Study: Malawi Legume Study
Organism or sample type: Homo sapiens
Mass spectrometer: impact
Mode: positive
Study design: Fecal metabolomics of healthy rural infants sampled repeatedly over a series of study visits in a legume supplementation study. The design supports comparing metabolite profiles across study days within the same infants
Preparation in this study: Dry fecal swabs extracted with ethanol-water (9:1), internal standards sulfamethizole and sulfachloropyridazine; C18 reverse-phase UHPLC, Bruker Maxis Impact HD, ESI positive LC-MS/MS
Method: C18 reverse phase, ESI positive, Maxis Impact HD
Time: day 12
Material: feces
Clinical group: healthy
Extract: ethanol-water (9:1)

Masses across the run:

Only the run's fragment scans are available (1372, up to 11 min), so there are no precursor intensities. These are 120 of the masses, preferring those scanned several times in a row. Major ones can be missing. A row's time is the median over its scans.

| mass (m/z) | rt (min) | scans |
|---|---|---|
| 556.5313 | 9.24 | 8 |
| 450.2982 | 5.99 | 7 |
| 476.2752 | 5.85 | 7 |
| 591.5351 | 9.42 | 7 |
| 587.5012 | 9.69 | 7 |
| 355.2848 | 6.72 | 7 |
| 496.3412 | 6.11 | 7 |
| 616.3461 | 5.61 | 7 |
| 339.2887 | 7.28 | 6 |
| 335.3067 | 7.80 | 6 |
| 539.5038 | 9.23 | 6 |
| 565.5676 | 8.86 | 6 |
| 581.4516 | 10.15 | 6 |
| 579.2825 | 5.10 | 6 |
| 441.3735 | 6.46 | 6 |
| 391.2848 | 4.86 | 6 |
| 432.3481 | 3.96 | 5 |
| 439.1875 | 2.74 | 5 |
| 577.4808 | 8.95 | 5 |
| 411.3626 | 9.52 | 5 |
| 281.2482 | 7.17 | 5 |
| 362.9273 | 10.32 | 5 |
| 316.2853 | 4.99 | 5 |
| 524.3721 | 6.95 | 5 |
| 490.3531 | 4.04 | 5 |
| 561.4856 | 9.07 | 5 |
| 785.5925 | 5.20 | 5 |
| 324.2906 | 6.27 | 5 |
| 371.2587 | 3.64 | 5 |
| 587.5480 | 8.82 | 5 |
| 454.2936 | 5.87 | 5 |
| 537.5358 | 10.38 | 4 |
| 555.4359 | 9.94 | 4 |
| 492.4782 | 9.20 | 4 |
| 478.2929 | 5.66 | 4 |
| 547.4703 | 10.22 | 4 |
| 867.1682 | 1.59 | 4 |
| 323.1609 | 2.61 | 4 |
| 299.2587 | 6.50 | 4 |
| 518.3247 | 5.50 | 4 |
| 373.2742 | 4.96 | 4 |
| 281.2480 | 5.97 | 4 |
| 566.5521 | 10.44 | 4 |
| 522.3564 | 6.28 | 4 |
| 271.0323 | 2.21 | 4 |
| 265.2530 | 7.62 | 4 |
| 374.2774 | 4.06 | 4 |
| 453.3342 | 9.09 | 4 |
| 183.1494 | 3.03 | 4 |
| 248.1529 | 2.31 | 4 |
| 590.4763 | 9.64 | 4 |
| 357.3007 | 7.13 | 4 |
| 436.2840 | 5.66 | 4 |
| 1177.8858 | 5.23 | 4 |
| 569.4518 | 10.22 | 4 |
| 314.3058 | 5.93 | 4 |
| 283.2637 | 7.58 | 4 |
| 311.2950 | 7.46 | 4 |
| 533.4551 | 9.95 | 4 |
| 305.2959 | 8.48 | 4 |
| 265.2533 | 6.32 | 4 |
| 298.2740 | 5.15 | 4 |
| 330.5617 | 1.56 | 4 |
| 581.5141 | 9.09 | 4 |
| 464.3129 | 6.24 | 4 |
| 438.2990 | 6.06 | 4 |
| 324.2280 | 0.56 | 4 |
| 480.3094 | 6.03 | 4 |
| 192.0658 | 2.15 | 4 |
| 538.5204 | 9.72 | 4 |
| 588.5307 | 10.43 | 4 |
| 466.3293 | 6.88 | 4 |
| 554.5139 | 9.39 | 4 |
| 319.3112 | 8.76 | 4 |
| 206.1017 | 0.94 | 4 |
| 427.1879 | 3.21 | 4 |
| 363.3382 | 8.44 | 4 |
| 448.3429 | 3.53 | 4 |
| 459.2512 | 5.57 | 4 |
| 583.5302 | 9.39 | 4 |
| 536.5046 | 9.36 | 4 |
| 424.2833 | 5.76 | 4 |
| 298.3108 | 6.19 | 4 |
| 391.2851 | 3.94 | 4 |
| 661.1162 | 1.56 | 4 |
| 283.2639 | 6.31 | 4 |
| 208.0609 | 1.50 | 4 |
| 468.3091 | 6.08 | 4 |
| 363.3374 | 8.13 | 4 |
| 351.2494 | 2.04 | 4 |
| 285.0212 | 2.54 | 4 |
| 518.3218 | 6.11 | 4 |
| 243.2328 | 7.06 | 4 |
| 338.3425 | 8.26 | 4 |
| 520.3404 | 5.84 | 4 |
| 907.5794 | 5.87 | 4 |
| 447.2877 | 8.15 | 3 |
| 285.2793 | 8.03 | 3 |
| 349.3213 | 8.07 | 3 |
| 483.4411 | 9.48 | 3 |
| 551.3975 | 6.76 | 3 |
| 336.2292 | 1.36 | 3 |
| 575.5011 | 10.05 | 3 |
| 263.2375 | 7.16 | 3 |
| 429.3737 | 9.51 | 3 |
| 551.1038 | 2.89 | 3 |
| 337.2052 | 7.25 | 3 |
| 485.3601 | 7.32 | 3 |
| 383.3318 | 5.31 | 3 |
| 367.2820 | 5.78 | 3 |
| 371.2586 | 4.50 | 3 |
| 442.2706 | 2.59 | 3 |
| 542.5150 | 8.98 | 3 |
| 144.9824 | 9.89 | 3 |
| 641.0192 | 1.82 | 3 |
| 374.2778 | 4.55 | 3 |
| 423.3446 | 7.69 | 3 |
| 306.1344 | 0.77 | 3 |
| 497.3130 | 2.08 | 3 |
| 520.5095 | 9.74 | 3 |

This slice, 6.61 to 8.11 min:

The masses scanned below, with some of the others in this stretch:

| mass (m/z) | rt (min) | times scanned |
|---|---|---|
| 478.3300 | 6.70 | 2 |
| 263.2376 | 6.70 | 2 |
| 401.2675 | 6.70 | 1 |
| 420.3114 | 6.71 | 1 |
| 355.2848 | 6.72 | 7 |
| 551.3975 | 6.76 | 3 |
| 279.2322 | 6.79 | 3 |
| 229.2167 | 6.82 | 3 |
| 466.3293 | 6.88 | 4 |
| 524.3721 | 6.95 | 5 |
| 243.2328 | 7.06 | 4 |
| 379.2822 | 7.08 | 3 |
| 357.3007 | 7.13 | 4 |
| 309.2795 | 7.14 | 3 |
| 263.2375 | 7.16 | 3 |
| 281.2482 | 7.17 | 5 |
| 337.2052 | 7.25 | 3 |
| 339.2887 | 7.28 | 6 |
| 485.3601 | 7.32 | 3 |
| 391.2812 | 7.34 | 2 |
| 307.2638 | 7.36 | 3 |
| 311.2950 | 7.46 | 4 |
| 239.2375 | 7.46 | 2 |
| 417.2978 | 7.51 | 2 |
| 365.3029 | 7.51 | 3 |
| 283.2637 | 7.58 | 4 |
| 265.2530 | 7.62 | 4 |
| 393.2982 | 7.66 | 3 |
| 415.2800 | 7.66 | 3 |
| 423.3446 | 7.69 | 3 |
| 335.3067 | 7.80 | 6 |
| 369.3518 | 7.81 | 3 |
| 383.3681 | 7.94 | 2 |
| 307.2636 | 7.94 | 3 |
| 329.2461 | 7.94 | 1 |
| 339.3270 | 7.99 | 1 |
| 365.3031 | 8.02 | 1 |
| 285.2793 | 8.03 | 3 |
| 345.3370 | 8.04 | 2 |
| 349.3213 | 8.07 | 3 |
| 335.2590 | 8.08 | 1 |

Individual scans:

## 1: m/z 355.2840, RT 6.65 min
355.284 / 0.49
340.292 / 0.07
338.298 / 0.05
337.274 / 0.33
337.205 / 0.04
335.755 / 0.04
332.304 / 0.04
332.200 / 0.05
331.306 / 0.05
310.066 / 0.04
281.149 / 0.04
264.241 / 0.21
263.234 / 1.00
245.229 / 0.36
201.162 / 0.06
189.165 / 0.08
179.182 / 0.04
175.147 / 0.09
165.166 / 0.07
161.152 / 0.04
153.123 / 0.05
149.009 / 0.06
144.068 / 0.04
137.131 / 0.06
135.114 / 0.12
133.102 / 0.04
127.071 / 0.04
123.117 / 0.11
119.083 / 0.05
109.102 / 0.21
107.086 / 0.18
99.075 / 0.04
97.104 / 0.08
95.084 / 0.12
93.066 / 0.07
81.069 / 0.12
Mass differences fit H2O to 337.274. Composition C21H39O4+; not identified further.

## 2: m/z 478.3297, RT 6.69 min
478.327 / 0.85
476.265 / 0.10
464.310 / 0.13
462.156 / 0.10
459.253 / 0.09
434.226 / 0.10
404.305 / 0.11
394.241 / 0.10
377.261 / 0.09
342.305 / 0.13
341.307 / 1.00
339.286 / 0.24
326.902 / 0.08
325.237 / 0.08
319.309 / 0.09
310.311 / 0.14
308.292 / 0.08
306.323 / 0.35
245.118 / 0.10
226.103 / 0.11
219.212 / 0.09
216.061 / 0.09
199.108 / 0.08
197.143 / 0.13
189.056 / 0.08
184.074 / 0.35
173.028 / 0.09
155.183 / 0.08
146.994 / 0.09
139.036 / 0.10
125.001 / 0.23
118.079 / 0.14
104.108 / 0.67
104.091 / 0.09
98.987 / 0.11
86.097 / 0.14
Fragment formulas: 310.311 C20H40NO+, 86.097 C5H12N+. Tentative composition C24H49NO6P+.

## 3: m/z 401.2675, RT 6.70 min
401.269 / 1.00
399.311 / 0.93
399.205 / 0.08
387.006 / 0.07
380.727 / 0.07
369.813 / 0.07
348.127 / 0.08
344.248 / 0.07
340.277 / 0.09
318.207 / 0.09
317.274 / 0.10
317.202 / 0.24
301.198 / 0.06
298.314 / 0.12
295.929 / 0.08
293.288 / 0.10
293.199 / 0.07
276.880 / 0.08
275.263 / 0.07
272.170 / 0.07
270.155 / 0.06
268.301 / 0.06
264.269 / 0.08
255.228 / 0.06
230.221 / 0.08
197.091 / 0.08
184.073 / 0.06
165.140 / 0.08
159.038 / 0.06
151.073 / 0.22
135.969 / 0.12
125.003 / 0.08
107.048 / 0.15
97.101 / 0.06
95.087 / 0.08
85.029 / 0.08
Small ions: 97.101 C7H13+, 85.029 C4H5O2+.

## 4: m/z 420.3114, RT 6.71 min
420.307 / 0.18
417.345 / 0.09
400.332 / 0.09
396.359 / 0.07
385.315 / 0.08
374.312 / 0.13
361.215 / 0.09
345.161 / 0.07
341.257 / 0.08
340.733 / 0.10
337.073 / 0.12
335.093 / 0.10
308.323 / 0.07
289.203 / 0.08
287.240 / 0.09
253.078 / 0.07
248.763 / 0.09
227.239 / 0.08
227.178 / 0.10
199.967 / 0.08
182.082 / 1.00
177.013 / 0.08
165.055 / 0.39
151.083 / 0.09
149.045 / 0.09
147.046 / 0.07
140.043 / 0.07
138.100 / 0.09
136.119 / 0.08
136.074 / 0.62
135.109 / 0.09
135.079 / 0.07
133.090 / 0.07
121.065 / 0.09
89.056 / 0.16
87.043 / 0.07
Assigned product ions: 227.178 C17H23+, 182.082 C9H12NO3+, 165.055 C9H9O3+. [M+H]+ of C25H41NO4; probably Tyr-C16:0, CCCCCCCCCCCCCCCC(=O)NC(Cc1ccc(O)cc1)C(=O)O or a near isomer. Likely class: Carboxylic acids and derivatives.

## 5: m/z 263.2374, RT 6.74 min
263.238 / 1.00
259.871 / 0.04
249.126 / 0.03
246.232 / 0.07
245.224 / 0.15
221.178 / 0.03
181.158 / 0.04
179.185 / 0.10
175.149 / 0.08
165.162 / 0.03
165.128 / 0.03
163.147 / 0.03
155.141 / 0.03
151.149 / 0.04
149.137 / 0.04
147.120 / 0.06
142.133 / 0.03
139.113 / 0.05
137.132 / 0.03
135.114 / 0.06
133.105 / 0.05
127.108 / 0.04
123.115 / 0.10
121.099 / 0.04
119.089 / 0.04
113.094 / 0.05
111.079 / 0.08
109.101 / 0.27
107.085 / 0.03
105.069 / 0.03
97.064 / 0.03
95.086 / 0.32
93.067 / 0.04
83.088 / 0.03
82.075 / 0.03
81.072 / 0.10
Small ions: 165.128 C11H17O+, 137.132 C10H17+, 109.101 C8H13+, 105.069 C8H9+.

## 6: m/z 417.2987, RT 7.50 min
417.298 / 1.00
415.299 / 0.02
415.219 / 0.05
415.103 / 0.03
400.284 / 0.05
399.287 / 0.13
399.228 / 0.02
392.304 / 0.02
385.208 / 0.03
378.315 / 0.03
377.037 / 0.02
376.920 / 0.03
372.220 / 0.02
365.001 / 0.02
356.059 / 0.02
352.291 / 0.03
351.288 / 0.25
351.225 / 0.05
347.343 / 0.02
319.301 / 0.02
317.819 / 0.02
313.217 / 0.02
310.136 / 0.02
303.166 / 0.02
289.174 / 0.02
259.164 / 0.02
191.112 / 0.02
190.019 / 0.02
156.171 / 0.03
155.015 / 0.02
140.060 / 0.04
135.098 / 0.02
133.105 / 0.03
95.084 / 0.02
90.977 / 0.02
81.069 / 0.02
Mass differences fit H2O to 399.287. Tentative composition C24H42NaO4+.

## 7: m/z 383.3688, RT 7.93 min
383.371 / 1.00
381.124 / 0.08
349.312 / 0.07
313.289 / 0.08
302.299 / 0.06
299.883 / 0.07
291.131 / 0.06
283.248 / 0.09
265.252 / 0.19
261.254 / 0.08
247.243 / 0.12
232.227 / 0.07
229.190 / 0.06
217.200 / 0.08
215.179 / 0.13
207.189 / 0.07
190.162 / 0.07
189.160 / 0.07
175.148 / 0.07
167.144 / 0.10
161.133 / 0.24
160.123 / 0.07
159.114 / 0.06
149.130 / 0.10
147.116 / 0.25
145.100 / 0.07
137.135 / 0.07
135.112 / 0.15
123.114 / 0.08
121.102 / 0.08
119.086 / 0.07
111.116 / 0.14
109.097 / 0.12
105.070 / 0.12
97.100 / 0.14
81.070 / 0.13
Small ions: 161.133 C12H17+, 135.112 C5H15N2O2+, 105.070 C8H9+, 97.100 C7H13+, 81.070 C6H9+.

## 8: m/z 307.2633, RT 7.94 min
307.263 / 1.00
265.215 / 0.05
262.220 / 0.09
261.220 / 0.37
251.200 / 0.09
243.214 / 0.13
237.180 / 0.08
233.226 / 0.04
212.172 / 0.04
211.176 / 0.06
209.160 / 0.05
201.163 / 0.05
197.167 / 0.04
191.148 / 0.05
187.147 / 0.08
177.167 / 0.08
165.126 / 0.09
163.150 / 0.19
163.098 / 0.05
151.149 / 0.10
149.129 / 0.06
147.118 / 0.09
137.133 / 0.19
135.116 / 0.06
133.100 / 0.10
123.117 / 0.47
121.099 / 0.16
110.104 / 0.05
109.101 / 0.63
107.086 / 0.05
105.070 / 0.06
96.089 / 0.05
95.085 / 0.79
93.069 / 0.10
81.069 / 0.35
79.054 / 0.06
Mass differences fit C2H6O to 261.220, C4H8 to 251.200. Ion C20H35O2+, likely [M+H]+ of C20H34O2; structure open. Likely class: Fatty Acyls.

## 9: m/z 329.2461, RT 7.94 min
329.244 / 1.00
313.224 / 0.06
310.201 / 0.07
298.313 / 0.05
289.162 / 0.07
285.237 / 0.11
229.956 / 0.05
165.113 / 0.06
Elutes with scan 8, and the two masses fit one molecule, C20H34O2, as [M+H]+ there and [M+Na]+ here. The ion is then C20H34NaO2+.

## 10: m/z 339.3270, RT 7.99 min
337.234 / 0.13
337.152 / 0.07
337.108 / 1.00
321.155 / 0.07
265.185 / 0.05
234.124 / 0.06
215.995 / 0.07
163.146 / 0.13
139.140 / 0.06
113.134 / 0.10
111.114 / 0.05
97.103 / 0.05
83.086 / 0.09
Tentative composition C22H43O2+. This scan alone may not settle the call. Much of the strong signal is not assigned to this ion.

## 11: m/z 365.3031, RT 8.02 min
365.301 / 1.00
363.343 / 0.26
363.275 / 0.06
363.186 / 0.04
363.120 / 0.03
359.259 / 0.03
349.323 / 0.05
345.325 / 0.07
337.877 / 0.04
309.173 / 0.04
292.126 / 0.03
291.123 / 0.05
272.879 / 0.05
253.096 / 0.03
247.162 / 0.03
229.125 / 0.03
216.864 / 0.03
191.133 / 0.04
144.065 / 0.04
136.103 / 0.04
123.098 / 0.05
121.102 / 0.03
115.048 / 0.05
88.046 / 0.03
Tentative composition C21H42NaO3+. This ion alone may not settle the call.

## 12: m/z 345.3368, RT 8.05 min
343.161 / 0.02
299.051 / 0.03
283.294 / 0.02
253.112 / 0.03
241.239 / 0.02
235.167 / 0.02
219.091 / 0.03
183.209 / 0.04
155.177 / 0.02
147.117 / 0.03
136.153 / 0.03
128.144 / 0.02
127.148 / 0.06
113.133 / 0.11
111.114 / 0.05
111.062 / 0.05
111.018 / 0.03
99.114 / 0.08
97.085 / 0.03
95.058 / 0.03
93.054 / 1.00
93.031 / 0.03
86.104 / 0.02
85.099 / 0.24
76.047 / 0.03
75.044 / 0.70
Likely the lipid MG O-18:0 (C21H44O3, [M+H]+). This scan alone may not settle the call.

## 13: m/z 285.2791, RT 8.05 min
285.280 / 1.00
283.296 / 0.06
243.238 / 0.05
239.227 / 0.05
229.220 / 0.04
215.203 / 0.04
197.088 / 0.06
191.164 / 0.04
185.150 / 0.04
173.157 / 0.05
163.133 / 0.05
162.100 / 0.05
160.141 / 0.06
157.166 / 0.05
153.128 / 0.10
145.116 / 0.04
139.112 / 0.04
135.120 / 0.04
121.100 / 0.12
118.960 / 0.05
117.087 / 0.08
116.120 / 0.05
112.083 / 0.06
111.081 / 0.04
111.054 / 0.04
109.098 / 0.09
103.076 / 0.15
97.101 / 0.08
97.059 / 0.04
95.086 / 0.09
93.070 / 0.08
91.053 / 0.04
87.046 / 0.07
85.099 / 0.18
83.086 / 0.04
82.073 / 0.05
Small ions: 97.101 C7H13+, 83.086 C6H11+.

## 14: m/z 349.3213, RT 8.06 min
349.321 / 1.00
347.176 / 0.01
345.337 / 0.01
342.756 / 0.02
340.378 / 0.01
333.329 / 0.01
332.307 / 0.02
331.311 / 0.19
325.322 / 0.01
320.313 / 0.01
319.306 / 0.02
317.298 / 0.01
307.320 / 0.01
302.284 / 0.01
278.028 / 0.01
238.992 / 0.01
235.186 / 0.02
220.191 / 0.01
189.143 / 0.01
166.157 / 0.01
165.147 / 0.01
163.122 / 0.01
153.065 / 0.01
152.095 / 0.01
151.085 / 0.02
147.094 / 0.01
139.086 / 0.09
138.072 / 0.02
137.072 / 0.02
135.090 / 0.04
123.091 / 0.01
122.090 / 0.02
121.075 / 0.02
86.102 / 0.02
Mass differences fit H2O to 331.311. Peaks explained: 331.311 C22H39N2+, 139.086 C7H11N2O+. Tentative composition C22H41N2O+.

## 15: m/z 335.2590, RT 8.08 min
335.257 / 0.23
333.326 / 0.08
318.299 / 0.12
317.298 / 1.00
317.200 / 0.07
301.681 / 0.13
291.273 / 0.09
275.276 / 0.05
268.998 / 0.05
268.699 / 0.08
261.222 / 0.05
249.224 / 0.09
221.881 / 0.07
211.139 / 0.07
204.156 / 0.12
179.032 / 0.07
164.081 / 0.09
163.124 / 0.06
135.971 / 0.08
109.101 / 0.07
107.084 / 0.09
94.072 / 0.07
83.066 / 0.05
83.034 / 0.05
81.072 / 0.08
Tentative composition C21H35O3+. This scan alone may not settle the call.

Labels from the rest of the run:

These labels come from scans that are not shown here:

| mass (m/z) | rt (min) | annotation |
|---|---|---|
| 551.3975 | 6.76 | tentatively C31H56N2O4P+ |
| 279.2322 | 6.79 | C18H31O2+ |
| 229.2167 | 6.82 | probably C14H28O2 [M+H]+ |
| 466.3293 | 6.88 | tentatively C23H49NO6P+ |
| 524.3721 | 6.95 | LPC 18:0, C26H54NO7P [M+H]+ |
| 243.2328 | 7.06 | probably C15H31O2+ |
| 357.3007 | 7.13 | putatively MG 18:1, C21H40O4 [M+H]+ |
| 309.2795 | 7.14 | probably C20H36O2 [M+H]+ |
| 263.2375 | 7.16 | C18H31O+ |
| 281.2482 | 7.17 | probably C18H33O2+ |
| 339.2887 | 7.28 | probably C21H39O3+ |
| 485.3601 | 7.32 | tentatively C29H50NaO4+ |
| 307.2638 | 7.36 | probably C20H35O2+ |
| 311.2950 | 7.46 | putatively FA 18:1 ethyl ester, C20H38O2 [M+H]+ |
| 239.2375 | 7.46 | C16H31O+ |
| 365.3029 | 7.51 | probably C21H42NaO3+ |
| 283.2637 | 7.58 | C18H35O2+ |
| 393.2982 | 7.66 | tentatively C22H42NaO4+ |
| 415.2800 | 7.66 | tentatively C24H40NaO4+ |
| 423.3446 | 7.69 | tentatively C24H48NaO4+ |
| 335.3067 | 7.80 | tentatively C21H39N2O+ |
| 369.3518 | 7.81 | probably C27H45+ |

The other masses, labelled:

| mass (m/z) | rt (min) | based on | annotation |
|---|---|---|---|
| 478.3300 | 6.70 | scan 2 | tentatively C24H49NO6P+ |
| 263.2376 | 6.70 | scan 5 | unlabelled |
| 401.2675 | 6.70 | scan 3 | unlabelled |
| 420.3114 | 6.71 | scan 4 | likely Tyr-C16:0 or an isomer, C25H41NO4 [M+H]+ |
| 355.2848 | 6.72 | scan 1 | probably C21H39O4+ |
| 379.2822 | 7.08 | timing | probably [M+Na]+ of the molecule that gives 357.3007 (putatively MG 18:1) |
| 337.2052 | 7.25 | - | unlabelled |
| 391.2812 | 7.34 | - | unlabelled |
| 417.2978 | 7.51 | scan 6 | tentatively C24H42NaO4+ |
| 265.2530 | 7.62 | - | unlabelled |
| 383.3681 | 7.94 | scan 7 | unlabelled |
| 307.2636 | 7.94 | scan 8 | probably C20H34O2 [M+H]+ |
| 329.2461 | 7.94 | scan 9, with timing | probably [M+Na]+ of the molecule that gives 307.2636 (C20H34O2) |
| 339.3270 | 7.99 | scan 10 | tentatively C22H43O2+ (the spectrum may be mixed) |
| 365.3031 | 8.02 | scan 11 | tentatively C21H42NaO3+ |
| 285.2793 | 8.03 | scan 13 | unlabelled |
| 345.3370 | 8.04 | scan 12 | likely MG O-18:0, C21H44O3 [M+H]+ |
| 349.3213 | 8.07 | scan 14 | tentatively C22H41N2O+ |
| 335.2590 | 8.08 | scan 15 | tentatively C21H35O3+ |

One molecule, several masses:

- At 7.13 min, 2 masses probably come from one molecule, putatively MG 18:1 (C21H40O4): 357.3007 [M+H]+ and 379.2822 [M+Na]+.
- At 7.94 min, 2 masses probably come from one molecule, C20H34O2: 307.2636 [M+H]+ and 329.2461 [M+Na]+.